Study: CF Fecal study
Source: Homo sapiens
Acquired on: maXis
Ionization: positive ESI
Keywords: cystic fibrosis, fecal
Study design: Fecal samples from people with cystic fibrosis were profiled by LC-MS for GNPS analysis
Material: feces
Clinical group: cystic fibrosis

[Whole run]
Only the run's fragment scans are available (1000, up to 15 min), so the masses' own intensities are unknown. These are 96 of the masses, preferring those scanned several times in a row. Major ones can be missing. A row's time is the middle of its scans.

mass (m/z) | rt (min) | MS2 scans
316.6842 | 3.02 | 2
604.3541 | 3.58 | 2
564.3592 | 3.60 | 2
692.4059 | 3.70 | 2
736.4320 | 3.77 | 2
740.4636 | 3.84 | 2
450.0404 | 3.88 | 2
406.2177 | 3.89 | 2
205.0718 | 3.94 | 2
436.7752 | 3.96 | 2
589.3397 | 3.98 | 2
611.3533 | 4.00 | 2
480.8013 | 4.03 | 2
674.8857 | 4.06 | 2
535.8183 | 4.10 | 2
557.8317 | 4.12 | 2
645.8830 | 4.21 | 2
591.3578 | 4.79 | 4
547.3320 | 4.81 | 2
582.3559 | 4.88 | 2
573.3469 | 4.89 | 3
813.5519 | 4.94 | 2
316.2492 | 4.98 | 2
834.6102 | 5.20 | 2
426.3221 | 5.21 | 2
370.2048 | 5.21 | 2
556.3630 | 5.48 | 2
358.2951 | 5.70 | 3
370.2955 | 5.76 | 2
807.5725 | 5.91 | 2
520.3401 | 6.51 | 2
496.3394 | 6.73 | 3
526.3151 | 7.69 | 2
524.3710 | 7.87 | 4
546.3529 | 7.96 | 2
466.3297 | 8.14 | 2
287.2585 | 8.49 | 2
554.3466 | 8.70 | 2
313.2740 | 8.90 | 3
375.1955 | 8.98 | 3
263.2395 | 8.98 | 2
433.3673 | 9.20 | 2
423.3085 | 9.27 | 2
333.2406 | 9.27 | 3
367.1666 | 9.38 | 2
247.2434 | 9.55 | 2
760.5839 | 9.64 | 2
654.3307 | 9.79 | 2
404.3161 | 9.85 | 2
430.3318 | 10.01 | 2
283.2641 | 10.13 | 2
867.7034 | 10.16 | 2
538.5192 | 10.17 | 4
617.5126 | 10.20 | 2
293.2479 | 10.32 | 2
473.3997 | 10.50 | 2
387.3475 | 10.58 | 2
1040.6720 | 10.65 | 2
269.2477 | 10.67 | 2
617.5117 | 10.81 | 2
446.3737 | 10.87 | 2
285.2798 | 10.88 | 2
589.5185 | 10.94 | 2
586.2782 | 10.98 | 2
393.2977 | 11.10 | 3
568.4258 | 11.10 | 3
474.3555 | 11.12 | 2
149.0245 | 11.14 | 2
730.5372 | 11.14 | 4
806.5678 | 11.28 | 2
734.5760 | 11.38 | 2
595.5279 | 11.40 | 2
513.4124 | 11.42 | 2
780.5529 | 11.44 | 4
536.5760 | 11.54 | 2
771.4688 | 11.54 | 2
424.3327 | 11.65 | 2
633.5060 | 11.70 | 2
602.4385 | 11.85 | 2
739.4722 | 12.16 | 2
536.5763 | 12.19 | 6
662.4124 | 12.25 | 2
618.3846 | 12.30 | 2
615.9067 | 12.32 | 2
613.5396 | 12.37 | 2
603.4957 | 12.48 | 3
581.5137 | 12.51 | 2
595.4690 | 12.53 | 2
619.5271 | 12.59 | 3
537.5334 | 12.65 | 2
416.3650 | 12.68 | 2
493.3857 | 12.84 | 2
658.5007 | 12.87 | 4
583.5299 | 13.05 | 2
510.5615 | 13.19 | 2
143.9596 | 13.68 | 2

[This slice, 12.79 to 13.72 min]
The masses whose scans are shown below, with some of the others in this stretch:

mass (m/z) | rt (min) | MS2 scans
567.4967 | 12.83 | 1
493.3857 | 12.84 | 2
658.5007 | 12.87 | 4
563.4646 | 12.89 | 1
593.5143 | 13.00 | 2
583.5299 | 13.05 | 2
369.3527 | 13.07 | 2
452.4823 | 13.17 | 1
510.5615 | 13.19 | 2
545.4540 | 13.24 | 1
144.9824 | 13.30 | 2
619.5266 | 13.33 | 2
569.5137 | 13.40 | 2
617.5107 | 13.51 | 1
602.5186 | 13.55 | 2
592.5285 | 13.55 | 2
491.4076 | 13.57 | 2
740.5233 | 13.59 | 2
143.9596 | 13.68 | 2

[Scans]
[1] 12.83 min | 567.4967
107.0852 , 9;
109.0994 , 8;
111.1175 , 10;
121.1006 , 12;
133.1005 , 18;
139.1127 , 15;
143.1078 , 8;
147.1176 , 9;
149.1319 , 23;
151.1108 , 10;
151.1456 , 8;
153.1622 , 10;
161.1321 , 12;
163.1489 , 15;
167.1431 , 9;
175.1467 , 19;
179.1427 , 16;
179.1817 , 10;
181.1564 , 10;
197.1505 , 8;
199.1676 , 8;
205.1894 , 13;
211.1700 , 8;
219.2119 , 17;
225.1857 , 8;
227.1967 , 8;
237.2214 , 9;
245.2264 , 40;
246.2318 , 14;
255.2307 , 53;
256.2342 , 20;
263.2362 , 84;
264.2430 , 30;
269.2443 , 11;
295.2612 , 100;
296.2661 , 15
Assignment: C35H67O5+; most likely C35H66O5 as [M+H]+. No structure assigned. (p = 0.95).
Peak formulas, by exact mass: m/z 107.0852 C8H11+; m/z 111.1175 C8H15+; m/z 121.1006 C9H13+; m/z 133.1005 C10H13+; m/z 139.1127 C9H15O+; m/z 143.1078 C8H15O2+; m/z 147.1176 C11H15+; m/z 149.1319 C11H17+; m/z 151.1108 C10H15O+; m/z 161.1321 C12H17+; m/z 163.1489 C12H19+; m/z 167.1431 C11H19O+; m/z 179.1427 C12H19O+; m/z 211.1700 C13H23O2+; m/z 219.2119 C16H27+; m/z 225.1857 C14H25O2+; m/z 237.2214 C16H29O+; m/z 245.2264 C18H29+; m/z 255.2307 C16H31O2+; m/z 263.2362 C18H31O+

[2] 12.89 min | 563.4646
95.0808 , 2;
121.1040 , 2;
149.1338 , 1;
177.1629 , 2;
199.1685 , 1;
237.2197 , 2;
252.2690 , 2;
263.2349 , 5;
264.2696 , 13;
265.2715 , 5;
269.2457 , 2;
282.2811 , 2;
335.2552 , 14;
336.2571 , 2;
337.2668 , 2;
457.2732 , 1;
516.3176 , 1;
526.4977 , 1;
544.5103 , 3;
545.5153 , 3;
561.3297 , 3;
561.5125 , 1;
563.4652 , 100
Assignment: Best ion formula, uncertain: C30H63N2O7+. (p = 0.63).
Ranked candidates for C30H59NO7 [M+NH4]+: CCCCCCCCCCCCCC=CC(O)C(CO)NC(=O)CCOCCOCCOCCOCCC 0.12; not listed 0.88
Peak formulas, by exact mass: m/z 177.1629 C13H21+; m/z 199.1685 C12H23O2+; m/z 252.2690 C17H34N+; m/z 263.2349 C13H31N2O3+; m/z 264.2696 C18H34N+; m/z 282.2811 C18H36NO+; m/z 335.2552 C16H35N2O5+; m/z 563.4652 precursor

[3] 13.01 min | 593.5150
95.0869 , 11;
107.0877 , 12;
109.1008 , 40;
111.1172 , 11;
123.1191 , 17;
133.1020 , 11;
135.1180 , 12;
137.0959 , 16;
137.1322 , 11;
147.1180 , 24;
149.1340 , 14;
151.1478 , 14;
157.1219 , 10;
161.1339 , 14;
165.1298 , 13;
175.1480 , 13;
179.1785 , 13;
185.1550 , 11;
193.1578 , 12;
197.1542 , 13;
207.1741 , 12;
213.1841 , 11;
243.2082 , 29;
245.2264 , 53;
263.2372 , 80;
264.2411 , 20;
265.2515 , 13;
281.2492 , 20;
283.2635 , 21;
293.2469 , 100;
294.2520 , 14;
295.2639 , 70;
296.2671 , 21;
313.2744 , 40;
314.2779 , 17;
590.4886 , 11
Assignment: C37H69O5+; most likely C37H68O5 as [M+H]+. No structure assigned. (p = 0.74).
Ranked candidates for C37H68O5 [M+H]+: CCCCCCC(O)CC=CCCCCCCCC(=O)OC(CC=CCCCCCCCC(=O)OC)CCCCCC 0.31; not listed 0.69
Peak formulas, by exact mass: m/z 109.1008 C8H13+; m/z 111.1172 C8H15+; m/z 133.1020 C10H13+; m/z 135.1180 C10H15+; m/z 137.0959 C9H13O+; m/z 137.1322 C10H17+; m/z 147.1180 C11H15+; m/z 151.1478 C11H19+; m/z 157.1219 C9H17O2+; m/z 175.1480 C13H19+; m/z 179.1785 C13H23+; m/z 185.1550 C11H21O2+; m/z 193.1578 C13H21O+; m/z 197.1542 C12H21O2+; m/z 207.1741 C14H23O+; m/z 213.1841 C13H25O2+; m/z 245.2264 C18H29+; m/z 263.2372 C18H31O+; m/z 265.2515 C18H33O+; m/z 281.2492 C18H33O2+; m/z 283.2635 C18H35O2+; m/z 293.2469 C19H33O2+; m/z 295.2639 C19H35O2+; m/z 313.2744 C19H37O3+

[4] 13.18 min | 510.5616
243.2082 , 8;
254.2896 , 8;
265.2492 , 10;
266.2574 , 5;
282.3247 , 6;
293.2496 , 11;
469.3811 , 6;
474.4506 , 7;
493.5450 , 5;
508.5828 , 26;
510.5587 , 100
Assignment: Best ion formula, uncertain: C34H72NO+. A better scan would help confirm this.

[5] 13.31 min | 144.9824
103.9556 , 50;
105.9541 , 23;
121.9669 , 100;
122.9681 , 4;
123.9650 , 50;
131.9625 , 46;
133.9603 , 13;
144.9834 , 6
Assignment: Reads as inorganic or metal-containing ion. (p = 0.80)

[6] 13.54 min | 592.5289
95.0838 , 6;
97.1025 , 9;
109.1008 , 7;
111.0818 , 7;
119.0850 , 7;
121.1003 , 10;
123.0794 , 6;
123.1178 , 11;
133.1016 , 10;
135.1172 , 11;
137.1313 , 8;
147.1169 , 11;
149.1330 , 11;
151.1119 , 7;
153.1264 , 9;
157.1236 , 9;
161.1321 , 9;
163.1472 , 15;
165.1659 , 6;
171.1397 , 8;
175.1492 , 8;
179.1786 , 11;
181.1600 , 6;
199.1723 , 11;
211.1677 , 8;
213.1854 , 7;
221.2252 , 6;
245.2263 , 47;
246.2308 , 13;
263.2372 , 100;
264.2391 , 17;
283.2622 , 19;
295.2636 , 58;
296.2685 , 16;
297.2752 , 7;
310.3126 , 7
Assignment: Best ion formula, uncertain: C37H70NO4+. (p = 0.59).
Ranked candidates for C37H66O4 [M+NH4]+: CCCCCC=CCC=CCC=CCCCCCCCCC(=O)OC(CCCCCCC)CCCCCCC(=O)O 0.10; CCCCCC=CCC=CCCCCCCCC(=O)OC(CC=CCCCCCCCC(=O)OC)CCCCCC 0.06; CCC=CCC=CCC=CCCCCCCCCCCCC(=O)OC(CCCCCCC)CCCCCCC(=O)O 0.05; CCC=CCC=CCC=CCCCCCCCCCCCC(=O)OC(CCCCC)CCCCCCCCC(=O)O 0.05; 8-[(9Z,12Z)-nonadeca-9,12-dienoyl]oxyoctadec-9-enoic acid, CCCCCCC=CCC=CCCCCCCCC(=O)OC(C=CCCCCCCCC)CCCCCCC(=O)O 0.04; not listed 0.70
Peak formulas, by exact mass: m/z 109.1008 C8H13+; m/z 119.0850 C9H11+; m/z 121.1003 C9H13+; m/z 123.1178 C9H15+; m/z 133.1016 C10H13+; m/z 135.1172 C10H15+; m/z 147.1169 C11H15+; m/z 149.1330 C11H17+; m/z 151.1119 C10H15O+; m/z 161.1321 C12H17+; m/z 163.1472 C12H19+; m/z 175.1492 C13H19+; m/z 179.1786 C13H23+; m/z 181.1600 C12H21O+; m/z 213.1854 C13H25O2+; m/z 221.2252 C16H29+; m/z 245.2263 C18H29+; m/z 263.2372 C18H31O+; m/z 283.2622 C18H35O2+; m/z 295.2636 C19H35O2+; m/z 310.3126 C20H40NO+

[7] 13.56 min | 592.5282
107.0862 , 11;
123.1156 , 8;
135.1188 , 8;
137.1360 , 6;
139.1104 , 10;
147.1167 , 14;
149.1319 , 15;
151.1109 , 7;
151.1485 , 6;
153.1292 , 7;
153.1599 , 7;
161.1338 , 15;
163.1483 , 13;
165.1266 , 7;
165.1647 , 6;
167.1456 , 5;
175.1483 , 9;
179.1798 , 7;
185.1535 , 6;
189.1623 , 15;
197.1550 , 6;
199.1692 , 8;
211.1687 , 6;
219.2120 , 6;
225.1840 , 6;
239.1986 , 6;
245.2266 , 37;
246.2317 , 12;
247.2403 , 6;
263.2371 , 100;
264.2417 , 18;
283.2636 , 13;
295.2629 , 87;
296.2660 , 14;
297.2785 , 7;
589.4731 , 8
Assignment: Tentatively CCCCCC=CCC=CCCCCCCCC(=O)OC(CC=CCCCCCCCC(=O)OC)CCCCCC or a related isomer (C37H66O4, [M+NH4]+). (p = 0.52).
Ranked candidates for C37H66O4 [M+NH4]+: CCCCCC=CCC=CCCCCCCCC(=O)OC(CC=CCCCCCCCC(=O)OC)CCCCCC 0.25; 8-[(9Z,12Z)-octadeca-9,12-dienoyl]oxynonadec-9-enoic acid, CCCCCC=CCC=CCCCCCCCC(=O)OC(C=CCCCCCCCCC)CCCCCCC(=O)O 0.05; CCCCCC=CCC=CCCCCCCCC(=O)OC(CCCCCCC=CCCCCCCCC)C(=O)OC 0.04; not listed 0.66
Peak formulas, by exact mass: m/z 107.0862 C8H11+; m/z 147.1167 C11H15+; m/z 149.1319 C11H17+; m/z 151.1109 C10H15O+; m/z 151.1485 C11H19+; m/z 161.1338 C12H17+; m/z 163.1483 C12H19+; m/z 165.1266 C11H17O+; m/z 165.1647 C12H21+; m/z 175.1483 C13H19+; m/z 179.1798 C13H23+; m/z 185.1535 C11H21O2+; m/z 197.1550 C12H21O2+; m/z 199.1692 C12H23O2+; m/z 211.1687 C13H23O2+; m/z 219.2120 C16H27+; m/z 225.1840 C14H25O2+; m/z 245.2266 C18H29+; m/z 263.2371 C18H31O+; m/z 283.2636 C18H35O2+; m/z 295.2629 C19H35O2+; m/z 297.2785 C19H37O2+

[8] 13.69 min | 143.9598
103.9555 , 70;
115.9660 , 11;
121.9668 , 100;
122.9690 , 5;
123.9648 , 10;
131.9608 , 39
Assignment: Reads as inorganic or metal-containing ion. (p = 0.80)

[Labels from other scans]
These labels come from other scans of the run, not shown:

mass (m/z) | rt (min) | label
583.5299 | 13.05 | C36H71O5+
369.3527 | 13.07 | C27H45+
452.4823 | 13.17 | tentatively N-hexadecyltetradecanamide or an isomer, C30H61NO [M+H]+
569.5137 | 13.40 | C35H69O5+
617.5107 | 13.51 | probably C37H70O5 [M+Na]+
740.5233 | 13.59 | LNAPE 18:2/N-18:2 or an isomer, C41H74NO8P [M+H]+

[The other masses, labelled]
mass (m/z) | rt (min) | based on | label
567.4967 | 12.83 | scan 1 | probably C35H66O5 [M+H]+
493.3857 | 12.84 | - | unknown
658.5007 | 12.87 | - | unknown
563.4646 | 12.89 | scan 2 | tentatively C30H63N2O7+
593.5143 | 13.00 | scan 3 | probably C37H68O5 [M+H]+
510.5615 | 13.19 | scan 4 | tentatively C34H72NO+
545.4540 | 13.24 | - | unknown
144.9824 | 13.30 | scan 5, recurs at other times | probably an inorganic or metal-containing ion (perhaps background, or a peak's tail)
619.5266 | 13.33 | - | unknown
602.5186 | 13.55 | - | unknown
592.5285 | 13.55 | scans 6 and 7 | tentatively CCCCCC=CCC=CCCCCCCCC(=O)OC(CC=CCCCCCCCC(=O)OC)CCCCCC or an isomer, C37H66O4 [M+NH4]+
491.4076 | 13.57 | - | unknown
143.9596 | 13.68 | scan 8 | probably an inorganic or metal-containing ion